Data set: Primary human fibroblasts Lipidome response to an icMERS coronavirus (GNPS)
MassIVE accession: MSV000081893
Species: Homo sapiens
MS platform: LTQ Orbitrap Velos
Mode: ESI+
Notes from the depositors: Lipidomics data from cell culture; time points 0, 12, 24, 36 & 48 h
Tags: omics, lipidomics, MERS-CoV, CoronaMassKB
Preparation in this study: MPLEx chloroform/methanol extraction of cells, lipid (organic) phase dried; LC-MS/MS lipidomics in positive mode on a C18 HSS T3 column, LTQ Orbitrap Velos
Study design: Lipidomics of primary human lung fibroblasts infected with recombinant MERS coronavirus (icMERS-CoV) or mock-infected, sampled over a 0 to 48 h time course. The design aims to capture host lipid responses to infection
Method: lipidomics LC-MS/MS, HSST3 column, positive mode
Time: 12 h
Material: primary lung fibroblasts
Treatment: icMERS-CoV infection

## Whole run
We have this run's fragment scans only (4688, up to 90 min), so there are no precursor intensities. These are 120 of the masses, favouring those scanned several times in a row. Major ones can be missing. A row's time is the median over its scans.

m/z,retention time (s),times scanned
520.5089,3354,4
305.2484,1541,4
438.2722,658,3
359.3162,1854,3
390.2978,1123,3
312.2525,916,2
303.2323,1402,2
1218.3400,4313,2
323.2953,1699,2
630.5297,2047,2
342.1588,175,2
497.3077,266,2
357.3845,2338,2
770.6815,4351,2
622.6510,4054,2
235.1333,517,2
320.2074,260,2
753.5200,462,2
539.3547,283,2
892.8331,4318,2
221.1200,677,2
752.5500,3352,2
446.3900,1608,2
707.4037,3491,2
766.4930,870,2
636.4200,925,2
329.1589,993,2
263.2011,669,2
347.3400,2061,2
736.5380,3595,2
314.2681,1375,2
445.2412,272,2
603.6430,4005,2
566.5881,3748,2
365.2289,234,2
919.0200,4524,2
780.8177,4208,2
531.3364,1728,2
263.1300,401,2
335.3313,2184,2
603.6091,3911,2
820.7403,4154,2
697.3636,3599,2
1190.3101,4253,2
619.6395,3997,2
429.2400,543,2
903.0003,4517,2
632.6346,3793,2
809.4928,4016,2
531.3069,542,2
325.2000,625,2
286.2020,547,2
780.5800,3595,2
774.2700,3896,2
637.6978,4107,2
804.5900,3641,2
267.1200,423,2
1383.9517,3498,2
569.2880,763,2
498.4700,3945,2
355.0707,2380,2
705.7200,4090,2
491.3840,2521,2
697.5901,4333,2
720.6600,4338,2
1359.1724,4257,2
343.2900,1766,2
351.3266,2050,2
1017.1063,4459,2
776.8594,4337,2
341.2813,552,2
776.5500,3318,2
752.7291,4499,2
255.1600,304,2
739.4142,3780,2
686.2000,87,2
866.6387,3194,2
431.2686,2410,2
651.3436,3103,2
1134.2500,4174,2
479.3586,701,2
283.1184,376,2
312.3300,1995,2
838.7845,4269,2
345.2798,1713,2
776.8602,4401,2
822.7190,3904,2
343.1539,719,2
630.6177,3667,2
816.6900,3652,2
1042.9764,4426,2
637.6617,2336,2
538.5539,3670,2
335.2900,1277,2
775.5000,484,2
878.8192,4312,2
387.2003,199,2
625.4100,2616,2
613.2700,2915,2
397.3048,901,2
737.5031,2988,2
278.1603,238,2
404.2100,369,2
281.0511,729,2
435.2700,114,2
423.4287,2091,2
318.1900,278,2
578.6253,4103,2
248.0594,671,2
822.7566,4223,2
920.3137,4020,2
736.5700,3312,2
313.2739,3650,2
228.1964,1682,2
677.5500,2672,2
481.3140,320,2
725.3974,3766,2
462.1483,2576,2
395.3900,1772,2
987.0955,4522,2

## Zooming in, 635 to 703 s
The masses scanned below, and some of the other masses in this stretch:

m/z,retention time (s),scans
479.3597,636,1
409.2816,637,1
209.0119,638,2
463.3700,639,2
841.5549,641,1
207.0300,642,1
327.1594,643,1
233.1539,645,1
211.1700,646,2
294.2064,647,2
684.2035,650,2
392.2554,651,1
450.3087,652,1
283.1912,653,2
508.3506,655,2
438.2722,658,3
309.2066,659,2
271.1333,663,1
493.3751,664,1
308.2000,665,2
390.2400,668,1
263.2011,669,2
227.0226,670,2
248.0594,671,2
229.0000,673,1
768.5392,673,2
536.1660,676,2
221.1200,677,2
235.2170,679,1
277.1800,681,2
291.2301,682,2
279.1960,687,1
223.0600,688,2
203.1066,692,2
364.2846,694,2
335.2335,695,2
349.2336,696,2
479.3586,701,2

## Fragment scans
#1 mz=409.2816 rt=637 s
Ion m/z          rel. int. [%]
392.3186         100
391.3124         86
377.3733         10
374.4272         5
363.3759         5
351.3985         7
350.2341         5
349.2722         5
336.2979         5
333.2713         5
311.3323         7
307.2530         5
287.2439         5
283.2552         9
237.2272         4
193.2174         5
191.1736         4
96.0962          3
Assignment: Tentative composition C21H37N4O4+. Another ion of the same compound would help confirm this. Much of the strong signal is not assigned to this ion.

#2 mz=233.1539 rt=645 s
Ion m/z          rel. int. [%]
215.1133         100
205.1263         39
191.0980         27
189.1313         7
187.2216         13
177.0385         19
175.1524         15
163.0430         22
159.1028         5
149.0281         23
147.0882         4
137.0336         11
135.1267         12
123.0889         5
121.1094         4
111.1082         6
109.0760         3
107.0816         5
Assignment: Tentative composition C15H21O2+. A better scan would help confirm this. Much of the strong signal is not assigned to this ion.

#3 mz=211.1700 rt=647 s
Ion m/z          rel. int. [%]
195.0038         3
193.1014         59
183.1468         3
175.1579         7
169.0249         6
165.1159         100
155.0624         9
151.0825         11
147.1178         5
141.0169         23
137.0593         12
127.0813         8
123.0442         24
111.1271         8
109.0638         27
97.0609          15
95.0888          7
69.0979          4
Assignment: The ion is C13H23O2+. A better scan would help confirm this. Much of the strong signal is not assigned to this ion.

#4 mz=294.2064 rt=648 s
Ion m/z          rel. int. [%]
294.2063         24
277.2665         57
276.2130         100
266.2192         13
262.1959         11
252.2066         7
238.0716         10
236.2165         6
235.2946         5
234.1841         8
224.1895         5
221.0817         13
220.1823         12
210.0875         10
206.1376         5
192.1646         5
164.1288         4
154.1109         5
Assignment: The ion is C17H28NO3+. A better scan would help confirm this. Much of the strong signal is not assigned to this ion.

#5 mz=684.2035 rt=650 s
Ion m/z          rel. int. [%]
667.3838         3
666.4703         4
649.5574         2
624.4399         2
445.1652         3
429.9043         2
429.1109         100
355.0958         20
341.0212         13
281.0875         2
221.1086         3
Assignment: Likely siloxane background ion. A better scan would help confirm this. Confidence 0.93.

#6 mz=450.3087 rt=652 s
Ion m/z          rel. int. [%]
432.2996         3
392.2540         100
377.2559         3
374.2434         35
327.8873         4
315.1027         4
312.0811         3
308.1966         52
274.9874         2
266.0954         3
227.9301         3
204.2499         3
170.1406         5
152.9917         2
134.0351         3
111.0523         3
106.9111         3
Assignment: No confident formula. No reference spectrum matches.

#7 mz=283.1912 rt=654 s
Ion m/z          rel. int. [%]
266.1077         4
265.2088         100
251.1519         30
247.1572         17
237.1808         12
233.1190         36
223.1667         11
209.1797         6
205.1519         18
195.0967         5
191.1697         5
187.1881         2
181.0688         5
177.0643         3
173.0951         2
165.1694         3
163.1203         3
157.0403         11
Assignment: Tentative composition C16H27O4+. A better scan would help confirm this. Much of the strong signal is not assigned to this ion.

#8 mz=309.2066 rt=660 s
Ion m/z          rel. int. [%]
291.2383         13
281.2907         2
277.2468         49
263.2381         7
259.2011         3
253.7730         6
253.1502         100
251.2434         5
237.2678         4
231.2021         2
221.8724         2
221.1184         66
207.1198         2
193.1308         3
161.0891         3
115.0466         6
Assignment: The ion is C18H29O4+. A better scan would help confirm this. Much of the strong signal is not assigned to this ion.

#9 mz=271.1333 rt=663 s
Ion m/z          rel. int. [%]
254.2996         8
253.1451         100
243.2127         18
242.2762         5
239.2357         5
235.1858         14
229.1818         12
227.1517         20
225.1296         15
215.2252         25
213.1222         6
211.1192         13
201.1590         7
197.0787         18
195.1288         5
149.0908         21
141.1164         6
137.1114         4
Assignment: Tentative composition C17H19O3+. A better scan would help confirm this. Much of the strong signal is not assigned to this ion.

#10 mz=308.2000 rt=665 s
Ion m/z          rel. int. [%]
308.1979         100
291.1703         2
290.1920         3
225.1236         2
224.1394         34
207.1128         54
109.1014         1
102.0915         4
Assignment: Likely formula C16H25N3O3 ([M+H]+, ion C16H26N3O3+). Confidence 0.76.
Assigned peaks:
m/z 308.1979 C16H26N3O3+ (precursor)
m/z 291.1703 C16H23N2O3+ loss of NH3
m/z 224.1394 C11H18N3O2+ loss of C5H8O
m/z 207.1128 C11H15N2O2+ loss of C5H11NO
m/z 102.0915 C5H12NO+

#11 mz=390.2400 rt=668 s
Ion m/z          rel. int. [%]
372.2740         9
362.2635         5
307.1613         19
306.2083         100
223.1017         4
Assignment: Tentative composition C21H32N3O4+. A better scan would help confirm this. Confidence 0.85.
Assigned peaks:
m/z 306.2083 C18H28NO3+ loss of C3H4N2O

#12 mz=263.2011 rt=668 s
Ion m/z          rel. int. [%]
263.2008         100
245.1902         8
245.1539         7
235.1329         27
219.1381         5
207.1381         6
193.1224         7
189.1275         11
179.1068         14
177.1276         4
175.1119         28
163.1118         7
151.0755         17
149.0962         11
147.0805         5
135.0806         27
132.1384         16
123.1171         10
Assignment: Tentative composition C17H27O2+. Confidence 0.89.
Assigned peaks:
m/z 263.2008 C17H27O2+ (precursor)
m/z 245.1902 C17H25O+ loss of H2O
m/z 219.1381 C14H19O2+ loss of C3H8
m/z 207.1381 C13H19O2+ loss of C4H8
m/z 193.1224 C12H17O2+ loss of C5H10
m/z 189.1275 C13H17O+ loss of C4H10O
m/z 179.1068 C11H15O2+ loss of C6H12
m/z 177.1276 C12H17O+ loss of C5H10O
m/z 175.1119 C12H15O+ loss of C5H12O
m/z 163.1118 C11H15O+ loss of C6H12O
m/z 151.0755 C9H11O2+ loss of C8H16
m/z 149.0962 C10H13O+ loss of C7H14O
m/z 147.0805 C10H11O+ loss of C7H16O
m/z 135.0806 C9H11O+ loss of C8H16O
m/z 123.1171 C9H15+ loss of C8H12O2

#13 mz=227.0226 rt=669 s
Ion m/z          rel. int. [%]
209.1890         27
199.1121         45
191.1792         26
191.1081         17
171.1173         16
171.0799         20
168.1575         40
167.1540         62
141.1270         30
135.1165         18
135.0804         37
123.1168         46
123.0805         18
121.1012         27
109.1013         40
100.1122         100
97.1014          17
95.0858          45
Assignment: No confident formula. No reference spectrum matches.

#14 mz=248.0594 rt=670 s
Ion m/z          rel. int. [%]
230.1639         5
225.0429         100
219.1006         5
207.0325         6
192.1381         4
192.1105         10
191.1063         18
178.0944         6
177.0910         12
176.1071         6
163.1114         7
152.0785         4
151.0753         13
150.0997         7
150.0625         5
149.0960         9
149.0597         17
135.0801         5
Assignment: Likely siloxane background ion. A better scan would help confirm this. Confidence 0.93.

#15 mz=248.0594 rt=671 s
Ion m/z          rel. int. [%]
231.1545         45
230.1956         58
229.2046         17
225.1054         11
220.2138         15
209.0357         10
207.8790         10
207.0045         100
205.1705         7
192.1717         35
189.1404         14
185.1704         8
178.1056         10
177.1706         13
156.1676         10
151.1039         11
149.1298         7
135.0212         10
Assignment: Likely siloxane background ion. A better scan would help confirm this. Confidence 0.92.

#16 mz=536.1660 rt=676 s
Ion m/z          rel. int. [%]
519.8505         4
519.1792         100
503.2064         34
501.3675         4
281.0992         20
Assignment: Likely siloxane background ion. A better scan would help confirm this. Confidence 0.93.

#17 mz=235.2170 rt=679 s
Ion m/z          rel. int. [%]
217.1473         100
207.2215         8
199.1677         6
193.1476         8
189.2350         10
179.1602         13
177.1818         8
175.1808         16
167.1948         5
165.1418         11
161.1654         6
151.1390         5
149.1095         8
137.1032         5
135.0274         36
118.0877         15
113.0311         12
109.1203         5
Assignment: No confident formula. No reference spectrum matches.

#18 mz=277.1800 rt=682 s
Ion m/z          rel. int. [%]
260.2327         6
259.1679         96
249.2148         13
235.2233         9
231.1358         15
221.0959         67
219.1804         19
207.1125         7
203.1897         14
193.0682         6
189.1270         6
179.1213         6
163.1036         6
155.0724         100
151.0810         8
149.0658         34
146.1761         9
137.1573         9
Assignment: The ion is C17H25O3+. A better scan would help confirm this. Much of the strong signal is not assigned to this ion.

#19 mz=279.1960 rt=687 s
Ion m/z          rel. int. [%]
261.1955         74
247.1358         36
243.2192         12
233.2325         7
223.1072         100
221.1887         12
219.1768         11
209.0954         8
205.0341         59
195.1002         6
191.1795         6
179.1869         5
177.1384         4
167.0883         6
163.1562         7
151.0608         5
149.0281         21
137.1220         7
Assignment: Losses from the precursor: HCl to 243.2192, C2H4O2 to 219.1768. Low-mass fragments fit 163.1562 C6H19N4O+. No confident formula. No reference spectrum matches.

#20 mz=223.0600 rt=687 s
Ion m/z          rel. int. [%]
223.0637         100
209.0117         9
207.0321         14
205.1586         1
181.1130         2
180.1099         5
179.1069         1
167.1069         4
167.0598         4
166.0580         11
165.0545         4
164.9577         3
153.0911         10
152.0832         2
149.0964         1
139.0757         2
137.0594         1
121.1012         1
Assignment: Likely siloxane background ion. Confidence 0.95.

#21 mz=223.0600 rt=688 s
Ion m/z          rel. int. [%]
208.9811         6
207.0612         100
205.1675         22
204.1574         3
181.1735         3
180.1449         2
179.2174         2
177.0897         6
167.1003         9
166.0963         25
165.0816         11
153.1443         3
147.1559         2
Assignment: Likely siloxane background ion. A better scan would help confirm this. Confidence 0.93.

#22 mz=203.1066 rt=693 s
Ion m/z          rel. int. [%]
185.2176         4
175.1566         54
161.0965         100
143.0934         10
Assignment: Likely formula C13H14O2 ([M+H]+, ion C13H15O2+). Confidence 0.71.
Assigned peaks:
m/z 161.0965 C11H13O+ loss of C2H2O
Chance of each structure for C13H14O2 [M+H]+:
CC(=O)c1ccc2c(c1)C=CC(C)(C)O2, p=0.33
octadecanoyl-[ACP], C=C(C)C1Cc2cc(C(C)=O)ccc2O1, p=0.08
none of these, p=0.59

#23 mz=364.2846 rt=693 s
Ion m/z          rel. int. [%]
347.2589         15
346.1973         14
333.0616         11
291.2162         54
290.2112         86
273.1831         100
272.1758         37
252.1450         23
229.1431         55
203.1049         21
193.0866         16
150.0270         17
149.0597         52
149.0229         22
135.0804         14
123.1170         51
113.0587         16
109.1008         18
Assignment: The ion is C22H38NO3+. A better scan would help confirm this.

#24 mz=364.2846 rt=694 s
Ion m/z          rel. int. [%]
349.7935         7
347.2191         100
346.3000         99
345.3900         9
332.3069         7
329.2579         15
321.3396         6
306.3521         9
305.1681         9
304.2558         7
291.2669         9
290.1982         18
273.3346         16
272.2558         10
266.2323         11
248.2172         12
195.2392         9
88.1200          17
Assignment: The ion is C22H38NO3+. A better scan would help confirm this. Much of the strong signal is not assigned to this ion.

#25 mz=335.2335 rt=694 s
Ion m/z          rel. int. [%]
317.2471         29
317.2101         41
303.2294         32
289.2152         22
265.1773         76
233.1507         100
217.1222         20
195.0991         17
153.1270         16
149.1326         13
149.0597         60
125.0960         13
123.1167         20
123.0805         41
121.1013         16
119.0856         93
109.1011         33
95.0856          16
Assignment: Low-mass fragments fit 121.1013 C9H13+. No confident formula. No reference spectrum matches.

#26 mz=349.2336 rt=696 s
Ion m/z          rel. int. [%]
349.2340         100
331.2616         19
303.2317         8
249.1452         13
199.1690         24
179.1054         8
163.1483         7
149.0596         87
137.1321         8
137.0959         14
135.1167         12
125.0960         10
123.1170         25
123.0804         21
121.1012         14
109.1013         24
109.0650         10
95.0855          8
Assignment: Low-mass fragments fit 123.1170 C9H15+, 109.1013 C8H13+. No confident formula. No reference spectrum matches.

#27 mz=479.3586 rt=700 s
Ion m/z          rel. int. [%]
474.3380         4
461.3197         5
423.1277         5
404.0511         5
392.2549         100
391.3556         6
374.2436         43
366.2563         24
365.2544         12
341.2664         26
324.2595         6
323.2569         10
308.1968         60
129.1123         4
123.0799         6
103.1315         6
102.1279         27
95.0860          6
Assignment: Low-mass fragments fit 102.1279 C6H16N+, 95.0860 C7H11+. Formula candidates: C26H47N4O4+, score 0.11. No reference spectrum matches.

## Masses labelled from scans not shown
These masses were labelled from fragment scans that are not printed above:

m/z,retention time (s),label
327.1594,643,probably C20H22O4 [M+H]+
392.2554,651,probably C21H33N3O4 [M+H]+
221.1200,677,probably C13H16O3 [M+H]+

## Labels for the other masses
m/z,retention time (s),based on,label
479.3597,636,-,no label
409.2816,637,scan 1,tentatively C21H37N4O4+ (the spectrum may be mixed)
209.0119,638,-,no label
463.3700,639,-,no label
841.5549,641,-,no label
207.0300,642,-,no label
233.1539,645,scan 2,tentatively C15H21O2+ (the spectrum may be mixed)
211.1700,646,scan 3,probably C13H23O2+ (the spectrum may be mixed)
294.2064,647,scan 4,probably C17H28NO3+ (the spectrum may be mixed)
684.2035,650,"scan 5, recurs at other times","probably a siloxane background ion (perhaps background, or a peak's tail)"
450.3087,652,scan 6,no label
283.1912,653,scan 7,tentatively C16H27O4+ (the spectrum may be mixed)
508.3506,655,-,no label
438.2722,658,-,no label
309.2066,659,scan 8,probably C18H29O4+ (the spectrum may be mixed)
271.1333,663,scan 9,tentatively C17H19O3+ (the spectrum may be mixed)
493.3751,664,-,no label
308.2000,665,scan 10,probably C16H25N3O3 [M+H]+
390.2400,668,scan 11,tentatively C21H32N3O4+
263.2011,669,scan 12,tentatively C17H27O2+
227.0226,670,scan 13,no label
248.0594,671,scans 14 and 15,probably a siloxane background ion
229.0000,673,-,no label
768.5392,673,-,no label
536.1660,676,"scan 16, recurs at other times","probably a siloxane background ion (perhaps background, or a peak's tail)"
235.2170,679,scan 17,no label
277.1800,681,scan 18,probably C17H25O3+ (the spectrum may be mixed)
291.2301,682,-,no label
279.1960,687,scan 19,no label
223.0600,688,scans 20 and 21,probably a siloxane background ion
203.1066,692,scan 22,probably C13H14O2 [M+H]+
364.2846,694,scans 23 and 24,probably C22H38NO3+
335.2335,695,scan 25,no label
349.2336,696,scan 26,no label
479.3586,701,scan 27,no label